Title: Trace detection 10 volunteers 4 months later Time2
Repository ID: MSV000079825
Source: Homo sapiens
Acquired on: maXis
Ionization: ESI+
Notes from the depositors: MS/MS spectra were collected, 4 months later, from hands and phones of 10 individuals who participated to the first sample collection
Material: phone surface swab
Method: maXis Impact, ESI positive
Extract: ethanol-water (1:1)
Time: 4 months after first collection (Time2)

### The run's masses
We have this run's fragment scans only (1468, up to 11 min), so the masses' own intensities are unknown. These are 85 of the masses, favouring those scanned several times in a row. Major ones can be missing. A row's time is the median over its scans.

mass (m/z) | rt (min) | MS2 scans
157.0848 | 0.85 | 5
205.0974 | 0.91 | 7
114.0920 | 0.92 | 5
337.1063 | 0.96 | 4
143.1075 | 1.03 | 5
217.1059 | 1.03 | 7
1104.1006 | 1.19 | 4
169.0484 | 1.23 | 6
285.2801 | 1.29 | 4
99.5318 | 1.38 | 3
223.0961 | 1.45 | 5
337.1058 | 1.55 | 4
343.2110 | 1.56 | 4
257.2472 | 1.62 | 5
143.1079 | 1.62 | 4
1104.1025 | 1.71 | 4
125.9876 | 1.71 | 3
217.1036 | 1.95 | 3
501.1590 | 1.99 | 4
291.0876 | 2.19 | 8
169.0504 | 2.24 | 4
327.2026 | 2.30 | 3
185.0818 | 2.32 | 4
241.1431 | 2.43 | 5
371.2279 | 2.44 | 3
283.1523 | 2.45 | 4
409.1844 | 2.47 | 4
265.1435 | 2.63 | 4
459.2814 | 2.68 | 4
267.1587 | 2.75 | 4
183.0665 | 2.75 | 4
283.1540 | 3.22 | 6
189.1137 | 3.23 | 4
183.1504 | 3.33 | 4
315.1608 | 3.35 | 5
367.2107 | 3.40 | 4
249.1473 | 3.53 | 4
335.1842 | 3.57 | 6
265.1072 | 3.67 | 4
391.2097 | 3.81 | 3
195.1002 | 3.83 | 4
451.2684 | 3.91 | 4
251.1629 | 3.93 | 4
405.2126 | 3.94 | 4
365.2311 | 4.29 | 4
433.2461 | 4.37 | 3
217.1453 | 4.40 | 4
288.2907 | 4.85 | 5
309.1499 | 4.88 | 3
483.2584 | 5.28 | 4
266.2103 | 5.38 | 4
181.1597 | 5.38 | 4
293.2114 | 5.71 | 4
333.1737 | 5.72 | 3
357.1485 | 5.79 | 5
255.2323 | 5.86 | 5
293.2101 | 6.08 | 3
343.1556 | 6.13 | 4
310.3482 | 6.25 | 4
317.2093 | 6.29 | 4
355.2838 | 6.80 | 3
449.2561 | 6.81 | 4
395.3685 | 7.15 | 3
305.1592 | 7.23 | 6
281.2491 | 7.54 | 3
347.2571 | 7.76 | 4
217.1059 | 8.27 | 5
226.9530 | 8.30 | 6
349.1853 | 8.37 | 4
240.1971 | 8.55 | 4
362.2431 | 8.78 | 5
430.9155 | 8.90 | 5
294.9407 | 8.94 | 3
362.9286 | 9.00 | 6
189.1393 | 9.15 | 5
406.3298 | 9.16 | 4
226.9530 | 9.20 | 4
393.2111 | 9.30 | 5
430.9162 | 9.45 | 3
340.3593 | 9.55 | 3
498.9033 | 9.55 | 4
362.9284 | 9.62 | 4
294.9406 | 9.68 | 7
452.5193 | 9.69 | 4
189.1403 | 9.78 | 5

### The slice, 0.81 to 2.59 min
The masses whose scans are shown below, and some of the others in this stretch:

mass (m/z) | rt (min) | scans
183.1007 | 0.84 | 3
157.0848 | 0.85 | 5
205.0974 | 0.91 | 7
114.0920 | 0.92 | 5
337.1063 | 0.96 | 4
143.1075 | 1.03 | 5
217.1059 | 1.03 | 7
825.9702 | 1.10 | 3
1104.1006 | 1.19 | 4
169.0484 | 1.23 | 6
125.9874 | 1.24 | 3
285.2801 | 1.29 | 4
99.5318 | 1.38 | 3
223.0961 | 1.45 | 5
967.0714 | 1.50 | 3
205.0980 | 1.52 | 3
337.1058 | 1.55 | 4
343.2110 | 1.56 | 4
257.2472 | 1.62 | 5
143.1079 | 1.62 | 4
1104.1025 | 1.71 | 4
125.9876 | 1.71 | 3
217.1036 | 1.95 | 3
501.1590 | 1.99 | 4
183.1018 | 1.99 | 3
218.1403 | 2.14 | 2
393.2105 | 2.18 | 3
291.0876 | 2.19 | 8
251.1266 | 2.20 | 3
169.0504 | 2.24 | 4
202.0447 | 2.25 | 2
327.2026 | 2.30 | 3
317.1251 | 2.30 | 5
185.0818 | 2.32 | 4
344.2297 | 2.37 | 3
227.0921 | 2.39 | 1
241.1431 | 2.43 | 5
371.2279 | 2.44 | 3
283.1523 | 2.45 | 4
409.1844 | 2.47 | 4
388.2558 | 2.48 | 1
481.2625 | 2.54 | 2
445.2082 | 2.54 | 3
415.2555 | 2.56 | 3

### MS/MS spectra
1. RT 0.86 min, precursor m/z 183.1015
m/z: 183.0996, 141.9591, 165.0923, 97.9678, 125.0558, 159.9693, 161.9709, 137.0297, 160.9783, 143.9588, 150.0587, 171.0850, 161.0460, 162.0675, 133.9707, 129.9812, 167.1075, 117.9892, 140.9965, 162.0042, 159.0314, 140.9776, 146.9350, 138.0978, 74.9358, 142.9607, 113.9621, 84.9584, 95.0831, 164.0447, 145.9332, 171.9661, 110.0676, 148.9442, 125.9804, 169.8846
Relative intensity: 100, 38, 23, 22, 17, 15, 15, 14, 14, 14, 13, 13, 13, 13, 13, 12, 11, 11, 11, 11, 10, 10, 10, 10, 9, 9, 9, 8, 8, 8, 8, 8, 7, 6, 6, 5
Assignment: Tentative composition C10H15O3+. Some main peaks are unassigned, so the spectrum may be mixed.

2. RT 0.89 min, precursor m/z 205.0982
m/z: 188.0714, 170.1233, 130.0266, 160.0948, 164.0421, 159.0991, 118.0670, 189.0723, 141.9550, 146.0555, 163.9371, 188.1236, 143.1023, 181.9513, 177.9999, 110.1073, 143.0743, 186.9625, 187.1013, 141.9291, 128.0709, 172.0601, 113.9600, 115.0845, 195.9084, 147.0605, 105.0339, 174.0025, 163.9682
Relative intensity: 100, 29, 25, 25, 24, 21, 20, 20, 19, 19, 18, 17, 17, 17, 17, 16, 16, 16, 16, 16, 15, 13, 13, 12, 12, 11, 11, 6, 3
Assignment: Tentative composition C11H13N2O2+. Some main peaks are unassigned, so the spectrum may be mixed.

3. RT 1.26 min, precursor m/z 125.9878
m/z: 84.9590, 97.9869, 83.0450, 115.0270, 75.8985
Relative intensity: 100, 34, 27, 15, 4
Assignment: Likely inorganic or metal-containing ion.

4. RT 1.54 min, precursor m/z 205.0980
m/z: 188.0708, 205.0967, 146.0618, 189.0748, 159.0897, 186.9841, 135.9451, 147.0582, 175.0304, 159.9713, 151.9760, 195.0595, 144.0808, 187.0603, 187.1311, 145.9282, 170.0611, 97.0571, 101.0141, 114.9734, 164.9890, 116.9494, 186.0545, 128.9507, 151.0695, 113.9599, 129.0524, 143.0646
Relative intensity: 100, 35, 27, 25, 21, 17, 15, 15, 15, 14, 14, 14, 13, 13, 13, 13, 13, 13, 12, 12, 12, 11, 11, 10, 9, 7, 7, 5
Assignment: The ion is C11H13N2O2+.

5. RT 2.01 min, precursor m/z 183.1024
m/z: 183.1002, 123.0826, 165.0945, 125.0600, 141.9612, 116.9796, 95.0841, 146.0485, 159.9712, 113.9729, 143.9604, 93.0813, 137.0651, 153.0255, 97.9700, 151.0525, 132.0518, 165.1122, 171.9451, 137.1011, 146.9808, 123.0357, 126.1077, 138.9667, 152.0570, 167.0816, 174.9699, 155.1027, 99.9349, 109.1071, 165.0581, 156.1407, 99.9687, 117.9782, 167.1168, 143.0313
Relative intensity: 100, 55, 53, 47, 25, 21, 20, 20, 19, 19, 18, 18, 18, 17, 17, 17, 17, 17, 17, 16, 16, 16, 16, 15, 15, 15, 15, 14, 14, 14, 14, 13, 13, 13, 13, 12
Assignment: The ion is C10H15O3+. A better scan would help confirm this. Some main peaks are unassigned, so the spectrum may be mixed.

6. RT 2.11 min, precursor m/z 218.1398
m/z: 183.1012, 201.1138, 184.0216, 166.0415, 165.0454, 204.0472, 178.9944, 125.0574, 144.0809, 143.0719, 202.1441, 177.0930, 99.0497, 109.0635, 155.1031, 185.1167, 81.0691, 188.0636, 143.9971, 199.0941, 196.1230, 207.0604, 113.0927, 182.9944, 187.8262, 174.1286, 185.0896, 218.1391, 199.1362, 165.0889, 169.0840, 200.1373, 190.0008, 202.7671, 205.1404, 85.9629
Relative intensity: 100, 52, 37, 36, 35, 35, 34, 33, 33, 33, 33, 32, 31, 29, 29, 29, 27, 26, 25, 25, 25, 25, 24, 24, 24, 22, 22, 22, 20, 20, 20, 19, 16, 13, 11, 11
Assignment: Tentative composition C10H20NO4+.

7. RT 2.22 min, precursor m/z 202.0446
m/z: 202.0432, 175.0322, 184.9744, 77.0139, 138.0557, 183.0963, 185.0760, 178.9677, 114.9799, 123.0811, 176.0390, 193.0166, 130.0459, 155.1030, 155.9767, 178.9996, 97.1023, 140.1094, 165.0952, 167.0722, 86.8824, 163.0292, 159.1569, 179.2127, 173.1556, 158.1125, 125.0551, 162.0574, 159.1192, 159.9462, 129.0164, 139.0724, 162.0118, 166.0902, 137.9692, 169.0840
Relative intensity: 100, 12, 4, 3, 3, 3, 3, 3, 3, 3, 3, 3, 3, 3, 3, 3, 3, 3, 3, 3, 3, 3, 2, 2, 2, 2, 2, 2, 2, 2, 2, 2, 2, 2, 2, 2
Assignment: Tentatively Thiabendazole, c1ccc2[nH]c(-c3cscn3)nc2c1 (C10H7N3S, [M+H]+).

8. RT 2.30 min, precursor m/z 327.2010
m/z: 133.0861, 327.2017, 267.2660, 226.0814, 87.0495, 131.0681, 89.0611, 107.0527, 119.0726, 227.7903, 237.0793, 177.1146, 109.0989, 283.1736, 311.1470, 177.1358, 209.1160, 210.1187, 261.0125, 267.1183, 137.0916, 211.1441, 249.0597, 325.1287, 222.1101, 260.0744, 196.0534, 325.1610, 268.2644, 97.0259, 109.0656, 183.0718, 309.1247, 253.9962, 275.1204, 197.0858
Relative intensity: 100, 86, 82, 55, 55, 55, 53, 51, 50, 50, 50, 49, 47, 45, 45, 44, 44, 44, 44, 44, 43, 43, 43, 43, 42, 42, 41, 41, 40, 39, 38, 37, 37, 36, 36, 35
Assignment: Tentatively heptaethylene glycol, OCCOCCOCCOCCOCCOCCOCCO (C14H30O8, [M+H]+). Some main peaks are unassigned, so the spectrum may be mixed.

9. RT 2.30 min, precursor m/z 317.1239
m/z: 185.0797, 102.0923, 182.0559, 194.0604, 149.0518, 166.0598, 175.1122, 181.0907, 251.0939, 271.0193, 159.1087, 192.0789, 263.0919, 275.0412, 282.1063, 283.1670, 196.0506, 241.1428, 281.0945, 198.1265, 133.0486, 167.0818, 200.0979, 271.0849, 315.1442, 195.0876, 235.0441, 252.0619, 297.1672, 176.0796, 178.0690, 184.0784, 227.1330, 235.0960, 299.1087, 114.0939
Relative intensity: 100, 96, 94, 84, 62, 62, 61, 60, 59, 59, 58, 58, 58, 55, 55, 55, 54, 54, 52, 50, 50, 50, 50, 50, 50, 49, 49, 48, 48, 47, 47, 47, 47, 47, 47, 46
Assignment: The ion is C14H21O8+. A better scan would help confirm this. Some main peaks are unassigned, so the spectrum may be mixed.

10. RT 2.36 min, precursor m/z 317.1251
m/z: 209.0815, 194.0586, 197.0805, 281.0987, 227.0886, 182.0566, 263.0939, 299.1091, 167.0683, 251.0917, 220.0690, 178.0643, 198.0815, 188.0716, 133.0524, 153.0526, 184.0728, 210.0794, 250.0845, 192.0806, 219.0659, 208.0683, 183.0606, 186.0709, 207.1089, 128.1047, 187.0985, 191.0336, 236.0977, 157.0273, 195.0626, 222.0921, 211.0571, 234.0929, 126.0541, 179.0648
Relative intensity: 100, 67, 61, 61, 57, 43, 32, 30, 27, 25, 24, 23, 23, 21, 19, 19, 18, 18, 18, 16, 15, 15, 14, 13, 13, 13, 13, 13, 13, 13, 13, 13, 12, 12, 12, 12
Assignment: C14H21O8+; most likely C14H20O8 as [M+H]+. No structure assigned.
Peak assignments:
- 153.0526 = C8H9O3+
- 167.0683 = C9H11O3+
- 197.0805 = C10H13O4+
- 209.0815 = C11H13O4+
- 219.0659 = C12H11O4+
- 227.0886 = C11H15O5+
- 251.0917 = C13H15O5+
- 263.0939 = C14H15O5+
- 281.0987 = C14H17O6+
- 299.1091 = C14H19O7+

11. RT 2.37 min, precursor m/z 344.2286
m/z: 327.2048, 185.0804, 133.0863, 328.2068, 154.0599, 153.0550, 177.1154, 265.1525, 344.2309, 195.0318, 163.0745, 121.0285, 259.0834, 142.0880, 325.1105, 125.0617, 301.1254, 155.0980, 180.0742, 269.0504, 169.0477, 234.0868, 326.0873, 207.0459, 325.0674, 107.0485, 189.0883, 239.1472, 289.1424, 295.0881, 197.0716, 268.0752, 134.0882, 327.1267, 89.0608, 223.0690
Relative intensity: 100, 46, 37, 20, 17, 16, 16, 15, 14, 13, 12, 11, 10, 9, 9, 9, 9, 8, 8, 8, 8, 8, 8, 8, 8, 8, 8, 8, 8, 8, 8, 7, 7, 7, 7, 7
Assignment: Comes out with scan 8, and together they fit one molecule, C14H30O8, as [M+H]+ there and [M+NH4]+ here. [M+NH4]+ of C14H30O8, probably heptaethylene glycol, OCCOCCOCCOCCOCCOCCOCCO. A better scan would help confirm this.
Structure candidates for C14H30O8 [M+NH4]+, most likely first:
- 0.86 heptaethylene glycol, OCCOCCOCCOCCOCCOCCOCCO
- 0.14 something else
Peak assignments:
- 89.0608 = C4H9O2+ (*CCOCCO)
- 107.0485 = C7H7O+
- 121.0285 = C7H5O2+
- 133.0863 = C6H13O3+ (*CCOCCOCCO)
- 153.0550 = C8H9O3+
- 163.0745 = C10H11O2+
- 169.0477 = C8H9O4+
- 185.0804 = C9H13O4+
- 239.1472 = C10H23O6+ (*OCCOCCOCCOCCOCCO)
- 327.2048 = C14H31O8+
- 344.2309 = precursor

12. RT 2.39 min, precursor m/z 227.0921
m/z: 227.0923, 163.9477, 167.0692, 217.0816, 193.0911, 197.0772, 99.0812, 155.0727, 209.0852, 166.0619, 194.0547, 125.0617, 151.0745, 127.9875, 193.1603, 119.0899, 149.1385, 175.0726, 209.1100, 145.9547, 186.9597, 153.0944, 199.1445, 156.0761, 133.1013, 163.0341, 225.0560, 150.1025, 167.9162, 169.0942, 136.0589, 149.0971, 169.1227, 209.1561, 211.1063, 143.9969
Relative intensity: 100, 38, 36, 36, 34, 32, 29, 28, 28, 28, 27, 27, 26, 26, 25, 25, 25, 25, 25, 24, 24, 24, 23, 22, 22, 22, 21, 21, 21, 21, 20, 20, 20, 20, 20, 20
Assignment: Tentative composition C11H15O5+. A better scan would help confirm this. Some main peaks are unassigned, so the spectrum may be mixed.

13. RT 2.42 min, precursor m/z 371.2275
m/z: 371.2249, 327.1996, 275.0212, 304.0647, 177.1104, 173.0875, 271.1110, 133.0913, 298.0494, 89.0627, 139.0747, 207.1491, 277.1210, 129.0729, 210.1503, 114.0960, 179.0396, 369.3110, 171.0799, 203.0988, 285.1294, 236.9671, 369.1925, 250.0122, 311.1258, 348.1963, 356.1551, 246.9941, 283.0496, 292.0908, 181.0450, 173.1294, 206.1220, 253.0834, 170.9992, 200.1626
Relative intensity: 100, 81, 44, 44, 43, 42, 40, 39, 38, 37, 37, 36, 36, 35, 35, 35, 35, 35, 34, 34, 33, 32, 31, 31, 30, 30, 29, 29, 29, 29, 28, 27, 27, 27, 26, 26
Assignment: Tentative composition C16H35O9+. A better scan would help confirm this. Some main peaks are unassigned, so the spectrum may be mixed.

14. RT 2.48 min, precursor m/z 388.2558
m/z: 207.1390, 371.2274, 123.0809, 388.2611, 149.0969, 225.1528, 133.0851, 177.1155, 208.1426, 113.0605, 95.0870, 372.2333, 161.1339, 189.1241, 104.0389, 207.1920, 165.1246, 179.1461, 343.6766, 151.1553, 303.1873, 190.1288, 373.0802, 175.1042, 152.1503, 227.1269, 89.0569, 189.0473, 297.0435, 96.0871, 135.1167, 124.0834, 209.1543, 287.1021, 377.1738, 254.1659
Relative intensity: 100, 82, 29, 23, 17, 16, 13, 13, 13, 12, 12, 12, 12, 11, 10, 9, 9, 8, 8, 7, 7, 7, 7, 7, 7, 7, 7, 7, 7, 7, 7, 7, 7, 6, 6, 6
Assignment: [M+NH4]+ of C16H34O9, probably Octaethylene glycol, OCCOCCOCCOCCOCCOCCOCCOCCO. Class: Organooxygen compounds.
Structure candidates for C16H34O9 [M+NH4]+, most likely first:
- 0.78 Octaethylene glycol, OCCOCCOCCOCCOCCOCCOCCOCCO
- 0.22 something else
Peak assignments:
- 95.0870 = C7H11+
- 113.0605 = C6H9O2+
- 123.0809 = C8H11O+
- 133.0851 = C6H13O3+ (*CCOCCOCCO)
- 135.1167 = C10H15+
- 149.0969 = C10H13O+
- 161.1339 = C12H17+
- 207.1390 = C13H19O2+
- 209.1543 = C13H21O2+
- 371.2274 = C16H35O9+

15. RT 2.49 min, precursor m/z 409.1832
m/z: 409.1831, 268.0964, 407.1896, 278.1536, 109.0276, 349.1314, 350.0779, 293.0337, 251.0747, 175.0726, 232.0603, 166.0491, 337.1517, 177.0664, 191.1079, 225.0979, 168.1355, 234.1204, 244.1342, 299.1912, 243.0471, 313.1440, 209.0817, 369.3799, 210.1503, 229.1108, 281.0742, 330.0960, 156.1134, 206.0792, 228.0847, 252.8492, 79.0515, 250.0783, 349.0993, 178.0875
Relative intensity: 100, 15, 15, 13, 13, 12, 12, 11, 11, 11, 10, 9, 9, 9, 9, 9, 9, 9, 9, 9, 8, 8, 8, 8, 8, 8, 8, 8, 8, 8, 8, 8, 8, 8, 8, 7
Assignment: Appears at about the same time as scan 14, and together they fit one molecule, C16H34O9, as [M+NH4]+ there and [M+K]+ here. The ion is then C16H34KO9+.

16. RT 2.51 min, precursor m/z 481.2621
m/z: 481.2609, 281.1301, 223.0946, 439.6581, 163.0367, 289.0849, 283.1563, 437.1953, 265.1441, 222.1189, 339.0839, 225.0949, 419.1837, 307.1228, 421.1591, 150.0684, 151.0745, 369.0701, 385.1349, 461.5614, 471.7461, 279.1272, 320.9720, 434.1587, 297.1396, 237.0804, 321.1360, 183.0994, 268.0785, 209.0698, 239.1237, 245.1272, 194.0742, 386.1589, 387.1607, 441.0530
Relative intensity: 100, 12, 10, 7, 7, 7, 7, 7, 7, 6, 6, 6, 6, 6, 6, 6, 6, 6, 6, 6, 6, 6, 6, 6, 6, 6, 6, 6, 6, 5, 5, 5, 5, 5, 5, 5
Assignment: Tentative composition C20H42NaO11+. This ion alone may not settle the call.

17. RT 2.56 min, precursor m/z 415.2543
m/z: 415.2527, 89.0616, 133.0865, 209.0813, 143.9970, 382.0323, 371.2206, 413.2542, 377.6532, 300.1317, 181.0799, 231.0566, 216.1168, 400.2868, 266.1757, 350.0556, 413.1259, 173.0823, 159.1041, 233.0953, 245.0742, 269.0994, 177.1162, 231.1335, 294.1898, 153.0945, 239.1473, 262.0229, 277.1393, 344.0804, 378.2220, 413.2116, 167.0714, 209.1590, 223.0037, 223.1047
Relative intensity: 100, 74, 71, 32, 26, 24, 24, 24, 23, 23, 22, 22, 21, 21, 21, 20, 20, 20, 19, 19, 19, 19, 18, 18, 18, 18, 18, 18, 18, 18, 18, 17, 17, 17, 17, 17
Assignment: Tentative composition C18H39O10+. A better scan would help confirm this. Some main peaks are unassigned, so the spectrum may be mixed.

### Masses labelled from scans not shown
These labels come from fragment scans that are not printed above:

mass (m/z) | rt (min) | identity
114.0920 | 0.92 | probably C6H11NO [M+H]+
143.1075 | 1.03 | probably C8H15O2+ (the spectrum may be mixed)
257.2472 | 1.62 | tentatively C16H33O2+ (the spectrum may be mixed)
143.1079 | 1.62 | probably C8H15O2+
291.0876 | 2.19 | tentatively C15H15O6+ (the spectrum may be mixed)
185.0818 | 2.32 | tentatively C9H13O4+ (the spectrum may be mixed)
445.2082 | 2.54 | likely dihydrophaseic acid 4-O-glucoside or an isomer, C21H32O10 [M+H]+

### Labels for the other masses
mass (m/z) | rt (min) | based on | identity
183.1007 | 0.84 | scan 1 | tentatively C10H15O3+ (the spectrum may be mixed)
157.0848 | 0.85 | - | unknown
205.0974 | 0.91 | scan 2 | tentatively C11H13N2O2+ (the spectrum may be mixed)
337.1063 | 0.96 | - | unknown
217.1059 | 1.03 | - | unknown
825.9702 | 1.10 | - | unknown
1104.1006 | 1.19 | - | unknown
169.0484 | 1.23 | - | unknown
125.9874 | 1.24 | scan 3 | probably an inorganic or metal-containing ion
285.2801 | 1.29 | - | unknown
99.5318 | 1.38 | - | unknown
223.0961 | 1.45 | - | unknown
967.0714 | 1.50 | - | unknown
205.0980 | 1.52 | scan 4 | probably C11H13N2O2+
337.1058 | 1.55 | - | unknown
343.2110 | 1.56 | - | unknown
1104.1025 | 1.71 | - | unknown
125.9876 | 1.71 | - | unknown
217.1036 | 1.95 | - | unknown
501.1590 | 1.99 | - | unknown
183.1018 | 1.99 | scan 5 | probably C10H15O3+ (the spectrum may be mixed)
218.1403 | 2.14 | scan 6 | tentatively C10H20NO4+
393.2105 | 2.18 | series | likely an ethoxylated polymer, one of a series 44.026 Da apart in neutral mass
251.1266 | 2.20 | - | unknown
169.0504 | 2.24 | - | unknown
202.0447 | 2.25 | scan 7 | tentatively Thiabendazole, C10H7N3S [M+H]+
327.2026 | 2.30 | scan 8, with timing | probably [M+H]+ of the molecule that gives 344.2297 (likely heptaethylene glycol), usually a lab contaminant
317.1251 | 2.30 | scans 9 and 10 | probably C14H20O8 [M+H]+
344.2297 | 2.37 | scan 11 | likely heptaethylene glycol, C14H30O8 [M+NH4]+, usually a lab contaminant
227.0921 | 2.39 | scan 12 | tentatively C11H15O5+ (the spectrum may be mixed)
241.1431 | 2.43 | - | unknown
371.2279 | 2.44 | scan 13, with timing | probably [M+H]+ of the molecule that gives 388.2558 (likely Octaethylene glycol), usually a lab contaminant
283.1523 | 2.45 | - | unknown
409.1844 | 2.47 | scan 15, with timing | probably [M+K]+ of the molecule that gives 388.2558 (likely Octaethylene glycol), usually a lab contaminant
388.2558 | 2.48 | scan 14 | likely Octaethylene glycol, C16H34O9 [M+NH4]+, usually a lab contaminant
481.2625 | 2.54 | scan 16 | tentatively C20H42NaO11+, in a PEG-type series, so probably a contaminant
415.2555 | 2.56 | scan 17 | tentatively C18H39O10+ (the spectrum may be mixed), in a PEG-type series, so probably a contaminant

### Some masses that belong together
- At 2.37 min, 2 masses probably come from one molecule, likely heptaethylene glycol (C14H30O8), usually a lab contaminant: 344.2297 [M+NH4]+ and 327.2026 [M+H]+.
- At 2.48 min, 3 masses probably come from one molecule, likely Octaethylene glycol (C16H34O9), usually a lab contaminant: 388.2558 [M+NH4]+, 371.2279 [M+H]+ and 409.1844 [M+K]+.